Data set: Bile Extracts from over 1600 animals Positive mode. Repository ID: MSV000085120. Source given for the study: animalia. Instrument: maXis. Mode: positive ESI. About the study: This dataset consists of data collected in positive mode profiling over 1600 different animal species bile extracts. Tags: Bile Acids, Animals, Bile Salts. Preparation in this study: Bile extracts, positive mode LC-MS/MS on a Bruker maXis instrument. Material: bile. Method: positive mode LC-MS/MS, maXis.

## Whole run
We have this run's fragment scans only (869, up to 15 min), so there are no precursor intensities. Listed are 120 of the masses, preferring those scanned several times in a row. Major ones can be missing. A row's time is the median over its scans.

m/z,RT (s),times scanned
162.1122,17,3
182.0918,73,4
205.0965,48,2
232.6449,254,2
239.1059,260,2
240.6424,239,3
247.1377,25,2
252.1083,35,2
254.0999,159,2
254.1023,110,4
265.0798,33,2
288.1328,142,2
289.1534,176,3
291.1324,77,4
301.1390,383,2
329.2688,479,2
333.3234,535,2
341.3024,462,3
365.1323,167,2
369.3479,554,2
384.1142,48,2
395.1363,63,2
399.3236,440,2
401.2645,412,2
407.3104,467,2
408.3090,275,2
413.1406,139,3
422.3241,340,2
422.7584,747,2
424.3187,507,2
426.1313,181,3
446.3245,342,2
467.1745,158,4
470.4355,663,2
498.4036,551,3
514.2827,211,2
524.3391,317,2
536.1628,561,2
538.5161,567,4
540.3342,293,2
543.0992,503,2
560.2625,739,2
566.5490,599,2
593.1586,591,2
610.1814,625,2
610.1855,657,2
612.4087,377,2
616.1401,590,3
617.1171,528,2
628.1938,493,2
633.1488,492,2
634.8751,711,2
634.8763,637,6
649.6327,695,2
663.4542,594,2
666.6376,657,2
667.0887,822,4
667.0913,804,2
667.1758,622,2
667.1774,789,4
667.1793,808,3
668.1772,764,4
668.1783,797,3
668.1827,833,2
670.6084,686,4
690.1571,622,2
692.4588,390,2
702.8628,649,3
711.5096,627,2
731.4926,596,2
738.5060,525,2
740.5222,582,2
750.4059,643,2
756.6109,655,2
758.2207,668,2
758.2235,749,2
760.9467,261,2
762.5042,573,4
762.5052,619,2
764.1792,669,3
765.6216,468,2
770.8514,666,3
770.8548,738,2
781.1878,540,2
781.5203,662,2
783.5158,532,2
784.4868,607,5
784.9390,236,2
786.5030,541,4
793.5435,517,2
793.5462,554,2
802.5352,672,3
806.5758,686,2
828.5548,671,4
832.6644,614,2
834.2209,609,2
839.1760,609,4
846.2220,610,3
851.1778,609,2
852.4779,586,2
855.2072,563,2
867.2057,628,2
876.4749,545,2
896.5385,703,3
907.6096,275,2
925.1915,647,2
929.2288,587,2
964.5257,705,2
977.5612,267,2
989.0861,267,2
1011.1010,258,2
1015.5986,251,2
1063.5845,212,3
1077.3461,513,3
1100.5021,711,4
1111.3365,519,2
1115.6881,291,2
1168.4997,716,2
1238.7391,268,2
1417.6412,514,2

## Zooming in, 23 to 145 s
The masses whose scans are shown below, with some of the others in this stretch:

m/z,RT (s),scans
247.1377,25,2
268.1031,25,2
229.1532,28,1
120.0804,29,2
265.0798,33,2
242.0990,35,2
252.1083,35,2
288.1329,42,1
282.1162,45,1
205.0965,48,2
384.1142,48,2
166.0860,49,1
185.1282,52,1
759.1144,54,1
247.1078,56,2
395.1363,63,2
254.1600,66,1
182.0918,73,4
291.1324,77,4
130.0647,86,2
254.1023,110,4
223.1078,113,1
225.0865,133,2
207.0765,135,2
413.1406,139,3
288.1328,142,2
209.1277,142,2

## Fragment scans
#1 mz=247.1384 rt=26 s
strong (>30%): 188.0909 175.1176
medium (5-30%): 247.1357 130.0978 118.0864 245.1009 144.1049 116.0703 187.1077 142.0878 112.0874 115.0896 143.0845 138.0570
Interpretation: Best ion formula, uncertain: C9H19N4O4+. A better scan would help confirm this. Estimated probability 0.61.
Structure candidates for C9H18N4O4 [M+H]+, most likely first: 0.12 Octopine, CC(NC(CCCNC(=N)N)C(=O)O)C(=O)O; 0.05 5-carbamimidamido-2-(2-carboxyethylamino)pentanoic acid, N=C(N)NCCCC(NCCC(=O)O)C(=O)O; 0.83 something else
Assigned peaks: 116.0703 C5H10NO2+ (loss of C4H9N3O2); 118.0864 C5H12NO2+ (loss of C4H7N3O2); 130.0978 C5H12N3O+ (loss of C4H7NO3); 175.1176 C6H15N4O2+ (loss of C3H4O2); 187.1077 C8H15N2O3+ (loss of CH4N2O); 188.0909 C8H14NO4+ (loss of CH5N3)

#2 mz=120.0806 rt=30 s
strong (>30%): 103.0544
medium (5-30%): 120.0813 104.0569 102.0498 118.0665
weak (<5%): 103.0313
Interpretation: Best ion formula, uncertain: C8H10N+. A better scan would help confirm this. Estimated probability 0.86.
Assigned peaks: 103.0544 C8H7+ (loss of NH3); 120.0813 C8H10N+ precursor

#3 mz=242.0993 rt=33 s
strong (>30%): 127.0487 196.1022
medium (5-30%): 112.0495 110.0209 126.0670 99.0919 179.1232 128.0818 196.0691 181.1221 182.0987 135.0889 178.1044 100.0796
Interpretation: Best ion formula, uncertain: C9H17NNaO5+. Another ion of the same compound would help confirm this.

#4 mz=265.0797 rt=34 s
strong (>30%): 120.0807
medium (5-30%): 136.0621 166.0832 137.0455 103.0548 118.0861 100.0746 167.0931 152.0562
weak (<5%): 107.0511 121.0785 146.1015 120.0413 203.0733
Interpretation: Best ion formula, uncertain: C10H14N2NaO5+. Another ion of the same compound would help confirm this. Estimated probability 0.72.
Assigned peaks: 100.0746 C5H10NO+ (loss of C5H4NNaO4); 103.0548 C8H7+ (loss of C2H7N2NaO5); 118.0861 C5H12NO2+ (loss of C5H2NNaO3); 120.0807 C8H10N+ (loss of C2H4NNaO5); 136.0621 C7H8N2O+•; 166.0832 C7H13NNaO2+ (loss of C3HNO3)

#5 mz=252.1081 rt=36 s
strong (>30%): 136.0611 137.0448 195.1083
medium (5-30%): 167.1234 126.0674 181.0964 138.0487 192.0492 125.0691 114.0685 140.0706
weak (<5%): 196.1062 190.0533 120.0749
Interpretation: [M+H]+ of C10H13N5O3; best candidate, uncertain: cordycepin, Nc1ncnc2c1ncn2C1OC(CO)CC1O. Estimated probability 0.56.
Structure candidates for C10H13N5O3 [M+H]+, most likely first: 0.56 cordycepin, Nc1ncnc2c1ncn2C1OC(CO)CC1O; 0.44 something else
Assigned peaks: 136.0611 C5H6N5+ (loss of C5H8O3); 137.0448 C5H5N4O+ (loss of C5H9NO2); 140.0706 C7H10NO2+ (loss of C3H4N4O); 181.0964 C9H13N2O2+ (loss of CHN3O); 196.1062 C9H14N3O2+ (loss of CN2O)

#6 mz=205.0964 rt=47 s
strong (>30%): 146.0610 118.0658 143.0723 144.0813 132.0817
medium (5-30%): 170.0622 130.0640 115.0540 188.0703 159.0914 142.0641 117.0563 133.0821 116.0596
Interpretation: Ion formula C11H13N2O2+; adduct and structure open. A better scan would help confirm this.

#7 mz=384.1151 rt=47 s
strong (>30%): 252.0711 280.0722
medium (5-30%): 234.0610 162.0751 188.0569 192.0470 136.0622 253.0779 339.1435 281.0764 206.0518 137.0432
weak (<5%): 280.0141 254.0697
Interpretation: [M+H]+ of C14H17N5O8; best candidate, uncertain: S-N6-succinyladenosine, O=C(O)CC(Nc1ncnc2c1ncn2C1OC(CO)C(O)C1O)C(=O)O. Estimated probability 0.69. Class: Purine nucleosides.
Structure candidates for C14H17N5O8 [M+H]+, most likely first: 0.69 S-N6-succinyladenosine, O=C(O)CC(Nc1ncnc2c1ncn2C1OC(CO)C(O)C1O)C(=O)O; 0.31 something else
Assigned peaks: 137.0432 C4H9O5+; 162.0751 C6H12NO4+; 252.0711 C9H10N5O4+ (loss of C5H8O4)

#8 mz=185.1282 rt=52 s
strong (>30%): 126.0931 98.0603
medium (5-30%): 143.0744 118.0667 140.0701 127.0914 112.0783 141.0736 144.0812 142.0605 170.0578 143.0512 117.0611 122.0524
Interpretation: Best ion formula, uncertain: C9H17N2O2+. Much of the strong signal is not assigned to this ion.

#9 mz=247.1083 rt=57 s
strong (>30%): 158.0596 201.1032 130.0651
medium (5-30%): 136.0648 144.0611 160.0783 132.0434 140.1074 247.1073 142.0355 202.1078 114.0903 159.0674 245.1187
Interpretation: Ion C13H15N2O3+, likely [M+H]+ of C13H14N2O3; structure open. Estimated probability 0.78.
Assigned peaks: 130.0651 C9H8N+ (loss of C4H7NO3); 132.0434 C8H6NO+ (loss of C5H9NO2); 142.0355 C5H6N2O3+•; 158.0596 C10H8NO+ (loss of C3H7NO2); 247.1073 C13H15N2O3+ precursor

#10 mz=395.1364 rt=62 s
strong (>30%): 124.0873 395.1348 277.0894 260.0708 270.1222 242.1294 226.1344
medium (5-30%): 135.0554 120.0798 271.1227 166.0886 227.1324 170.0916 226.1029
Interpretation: Fragments with one fitting formula: 120.0798 C8H10N+. Often a marker: 120.0798 (phenylalanine immonium); isomers are possible. Formula: undetermined. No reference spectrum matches.

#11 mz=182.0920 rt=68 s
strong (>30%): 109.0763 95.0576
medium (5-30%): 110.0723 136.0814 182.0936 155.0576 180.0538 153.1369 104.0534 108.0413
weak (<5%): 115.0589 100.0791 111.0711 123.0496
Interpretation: Ion C8H12N3O2+, likely [M+H]+ of C8H11N3O2; structure open. Estimated probability 0.74.
Structure candidates for C8H11N3O2 [M+H]+, most likely first: 0.08 Cn1cnc2c1CC(C(=O)O)NC2; 0.04 2-amino-6-propan-2-ylpyrimidine-4-carboxylic acid, CC(C)c1cc(C(=O)O)nc(N)n1; 0.88 something else
Assigned peaks: 109.0763 C6H9N2+ (loss of C2H3NO2); 182.0936 C8H12N3O2+ precursor

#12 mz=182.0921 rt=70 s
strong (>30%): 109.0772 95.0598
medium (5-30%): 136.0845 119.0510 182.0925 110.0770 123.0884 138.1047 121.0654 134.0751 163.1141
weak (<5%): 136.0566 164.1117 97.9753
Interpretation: Best ion formula, uncertain: C8H12N3O2+. A better scan would help confirm this.

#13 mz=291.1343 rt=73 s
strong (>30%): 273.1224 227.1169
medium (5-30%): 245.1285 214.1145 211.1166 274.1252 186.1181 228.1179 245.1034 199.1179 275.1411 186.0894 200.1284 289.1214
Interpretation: Ion C15H19N2O4+, likely [M+H]+ of C15H18N2O4; structure open. Estimated probability 0.78.
Assigned peaks: 186.0894 C12H12NO+ (loss of C3H7NO3); 227.1169 C14H15N2O+ (loss of CH2O2 + H2O); 245.1034 C14H15NO3+•; 245.1285 C14H17N2O2+ (loss of CH2O2); 273.1224 C15H17N2O3+ (loss of H2O)

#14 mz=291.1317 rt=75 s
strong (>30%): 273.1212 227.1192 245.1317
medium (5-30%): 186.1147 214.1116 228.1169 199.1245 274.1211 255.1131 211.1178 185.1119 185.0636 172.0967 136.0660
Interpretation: Best ion formula, uncertain: C15H19N2O4+. A better scan would help confirm this.

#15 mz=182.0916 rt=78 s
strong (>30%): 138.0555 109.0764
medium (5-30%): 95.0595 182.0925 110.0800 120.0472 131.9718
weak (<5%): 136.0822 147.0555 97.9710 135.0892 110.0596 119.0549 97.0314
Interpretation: Best ion formula, uncertain: C8H12N3O2+. A better scan would help confirm this.

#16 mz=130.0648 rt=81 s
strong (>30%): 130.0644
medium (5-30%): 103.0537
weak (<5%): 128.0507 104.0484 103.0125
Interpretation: Ion formula C9H8N+; adduct and structure open. Estimated probability 1.00.
Assigned peaks: 103.0537 C8H7+ (loss of HCN); 104.0484 C7H6N+ (loss of C2H2); 130.0644 C9H8N+ precursor

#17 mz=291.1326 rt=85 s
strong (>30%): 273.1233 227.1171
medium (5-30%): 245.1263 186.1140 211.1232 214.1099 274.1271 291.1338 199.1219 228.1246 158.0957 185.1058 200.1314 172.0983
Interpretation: Ion C15H19N2O4+, likely [M+H]+ of C15H18N2O4; structure open. Estimated probability 0.89.
Assigned peaks: 158.0957 C11H12N+ (loss of C4H7NO4); 185.1058 C12H13N2+ (loss of C3H6O4); 186.1140 C12H14N2+•; 199.1219 C13H15N2+ (loss of C2H4O4); 211.1232 C14H15N2+ (loss of CH4O4); 214.1099 C13H14N2O+•; 227.1171 C14H15N2O+ (loss of CH2O2 + H2O); 245.1263 C14H17N2O2+ (loss of CH2O2); 273.1233 C15H17N2O3+ (loss of H2O); 291.1338 C15H19N2O4+ precursor

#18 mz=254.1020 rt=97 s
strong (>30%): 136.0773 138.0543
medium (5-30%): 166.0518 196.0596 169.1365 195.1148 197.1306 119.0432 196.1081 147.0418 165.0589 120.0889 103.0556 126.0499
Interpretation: Best ion formula, uncertain: C12H16NO5+. A better scan would help confirm this. Much of the strong signal is not assigned to this ion.

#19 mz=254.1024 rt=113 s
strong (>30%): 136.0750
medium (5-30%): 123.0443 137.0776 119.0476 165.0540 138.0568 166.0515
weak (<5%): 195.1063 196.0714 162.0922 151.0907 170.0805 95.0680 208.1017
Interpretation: Ranked ion formulas (unconfirmed): C12H16NO5+ 0.61. Assuming C12H16NO5+: fragments: 165.0540 C9H9O3+, 136.0750 C8H10NO+, 123.0443 C7H7O2+, 119.0476 C8H7O+. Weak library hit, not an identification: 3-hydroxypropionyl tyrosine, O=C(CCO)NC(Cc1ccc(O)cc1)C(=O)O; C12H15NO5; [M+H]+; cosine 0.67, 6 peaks.

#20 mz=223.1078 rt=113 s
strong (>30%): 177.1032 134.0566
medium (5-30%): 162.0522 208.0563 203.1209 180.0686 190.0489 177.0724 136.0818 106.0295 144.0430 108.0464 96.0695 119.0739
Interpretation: Best ion formula, uncertain: C11H15N2O3+. Another ion of the same compound would help confirm this. Much of the strong signal is not assigned to this ion.

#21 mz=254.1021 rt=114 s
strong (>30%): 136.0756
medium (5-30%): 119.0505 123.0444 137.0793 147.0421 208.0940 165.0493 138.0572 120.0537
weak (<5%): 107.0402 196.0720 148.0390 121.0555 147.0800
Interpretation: Fragments with one fitting formula: 136.0756 C8H10NO+, 123.0444 C7H7O2+. Often a marker: 136.0756 (tyrosine immonium); isomers are possible. Formula: undetermined. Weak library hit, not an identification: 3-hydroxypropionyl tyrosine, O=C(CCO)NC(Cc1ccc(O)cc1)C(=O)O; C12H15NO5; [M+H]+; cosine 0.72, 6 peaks.

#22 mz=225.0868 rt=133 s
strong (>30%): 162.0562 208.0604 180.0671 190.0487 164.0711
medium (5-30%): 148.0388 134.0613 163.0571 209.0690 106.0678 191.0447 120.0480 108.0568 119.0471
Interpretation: Best ion formula, uncertain: C10H13N2O4+. A better scan would help confirm this.

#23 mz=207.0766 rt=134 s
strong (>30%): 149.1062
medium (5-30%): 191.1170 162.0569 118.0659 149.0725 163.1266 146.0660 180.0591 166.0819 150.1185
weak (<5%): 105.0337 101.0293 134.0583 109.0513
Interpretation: Best ion formula, uncertain: C10H11N2O3+. Another ion of the same compound would help confirm this. Much of the strong signal is not assigned to this ion.

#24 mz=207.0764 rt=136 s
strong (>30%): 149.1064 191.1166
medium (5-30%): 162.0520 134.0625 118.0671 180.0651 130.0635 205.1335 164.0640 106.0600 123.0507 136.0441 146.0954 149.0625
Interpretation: Best ion formula, uncertain: C10H11N2O3+. Another ion of the same compound would help confirm this. Much of the strong signal is not assigned to this ion.

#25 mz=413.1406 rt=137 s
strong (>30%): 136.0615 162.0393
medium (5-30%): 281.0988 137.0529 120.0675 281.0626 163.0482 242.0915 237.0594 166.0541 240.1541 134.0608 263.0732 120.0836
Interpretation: [M+H]+ of C15H20N6O8, probably N6-Threonylcarbamoyladenosine, CC(O)C(NC(=O)Nc1ncnc2c1ncn2C1OC(CO)C(O)C1O)C(=O)O. Estimated probability 0.72. Class: Purine nucleosides.
Structure candidates for C15H20N6O8 [M+H]+, most likely first: 0.72 N6-Threonylcarbamoyladenosine, CC(O)C(NC(=O)Nc1ncnc2c1ncn2C1OC(CO)C(O)C1O)C(=O)O; 0.28 something else
Assigned peaks: 136.0615 C5H6N5+ protonated adenine; 242.0915 C13H12N3O2+ (loss of C2H9N3O6); 281.0988 C10H13N6O4+ (piece *n1cnc2c(NC(=O)NC(C(=O)O)C(C)O)ncnc21)

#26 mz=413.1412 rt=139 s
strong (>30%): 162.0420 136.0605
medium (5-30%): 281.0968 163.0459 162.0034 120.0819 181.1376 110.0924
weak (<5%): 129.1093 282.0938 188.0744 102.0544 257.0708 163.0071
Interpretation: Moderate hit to N6-Threonylcarbamoyladenosine, CC(O)C(NC(=O)Nc1ncnc2c1ncn2C1OC(CO)C(O)C1O)C(=O)O; C15H20N6O8 as [M+H]+. The formula is firmer than the structure.
Assigned peaks: 102.0544 C4H8NO2+; 162.0420 C8H6N2O2+•

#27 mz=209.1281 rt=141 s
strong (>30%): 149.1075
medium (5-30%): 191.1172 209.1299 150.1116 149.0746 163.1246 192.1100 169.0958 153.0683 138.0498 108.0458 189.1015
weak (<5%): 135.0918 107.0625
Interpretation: Best ion formula, uncertain: C11H17N2O2+. This spectrum alone may not be enough to confirm it. Estimated probability 0.80.
Assigned peaks: 135.0918 C8H11N2+ (loss of C3H6O2); 149.1075 C9H13N2+ (loss of C2H4O2); 169.0958 C8H13N2O2+ (loss of C3H4); 191.1172 C11H15N2O+ (loss of H2O); 209.1299 C11H17N2O2+ precursor

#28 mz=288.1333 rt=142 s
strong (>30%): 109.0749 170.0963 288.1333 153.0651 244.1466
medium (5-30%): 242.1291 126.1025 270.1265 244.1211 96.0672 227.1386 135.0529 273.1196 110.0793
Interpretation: Ion formula C15H18N3O3+; adduct and structure open. Estimated probability 1.00.
Assigned peaks: 109.0749 C6H9N2+ (loss of C9H9NO3); 126.1025 C6H12N3+ (loss of C9H6O3); 153.0651 C7H9N2O2+ (loss of C8H9NO); 170.0963 C12H12N+ (loss of C3H6N2O3); 242.1291 C14H16N3O+ (loss of CH2O2); 244.1211 C14H16N2O2+•; 288.1333 C15H18N3O3+ precursor

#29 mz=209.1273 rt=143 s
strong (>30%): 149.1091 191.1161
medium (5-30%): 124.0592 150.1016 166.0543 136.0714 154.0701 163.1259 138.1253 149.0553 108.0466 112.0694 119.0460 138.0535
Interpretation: Best ion formula, uncertain: C11H17N2O2+. Much of the strong signal is not assigned to this ion.

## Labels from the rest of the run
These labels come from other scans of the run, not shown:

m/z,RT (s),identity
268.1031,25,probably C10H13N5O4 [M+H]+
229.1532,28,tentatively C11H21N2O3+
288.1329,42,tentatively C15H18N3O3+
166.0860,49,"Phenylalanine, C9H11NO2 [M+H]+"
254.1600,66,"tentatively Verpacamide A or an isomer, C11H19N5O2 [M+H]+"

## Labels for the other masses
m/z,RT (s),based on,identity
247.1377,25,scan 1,tentatively C9H19N4O4+
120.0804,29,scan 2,tentatively C8H10N+
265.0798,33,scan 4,tentatively C10H14N2NaO5+
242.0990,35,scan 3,tentatively C9H17NNaO5+
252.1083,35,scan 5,"tentatively cordycepin, C10H13N5O3 [M+H]+"
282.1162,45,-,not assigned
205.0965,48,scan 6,probably C11H13N2O2+
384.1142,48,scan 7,"tentatively S-N6-succinyladenosine, C14H17N5O8 [M+H]+"
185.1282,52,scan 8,tentatively C9H17N2O2+ (the spectrum may be mixed)
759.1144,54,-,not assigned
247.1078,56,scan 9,probably C13H14N2O3 [M+H]+
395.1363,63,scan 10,not assigned
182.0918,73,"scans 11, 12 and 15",probably C8H11N3O2 [M+H]+
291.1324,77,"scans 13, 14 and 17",probably C15H18N2O4 [M+H]+
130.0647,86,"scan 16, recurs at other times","C9H8N+ (perhaps background, or a peak's tail)"
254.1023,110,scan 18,tentatively C12H16NO5+ (the spectrum may be mixed)
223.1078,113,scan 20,tentatively C11H15N2O3+ (the spectrum may be mixed)
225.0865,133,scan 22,tentatively C10H13N2O4+
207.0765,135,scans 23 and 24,tentatively C10H11N2O3+ (the spectrum may be mixed)
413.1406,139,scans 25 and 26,"likely N6-Threonylcarbamoyladenosine, C15H20N6O8 [M+H]+"
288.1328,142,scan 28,C15H18N3O3+
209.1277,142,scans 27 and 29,tentatively C11H17N2O2+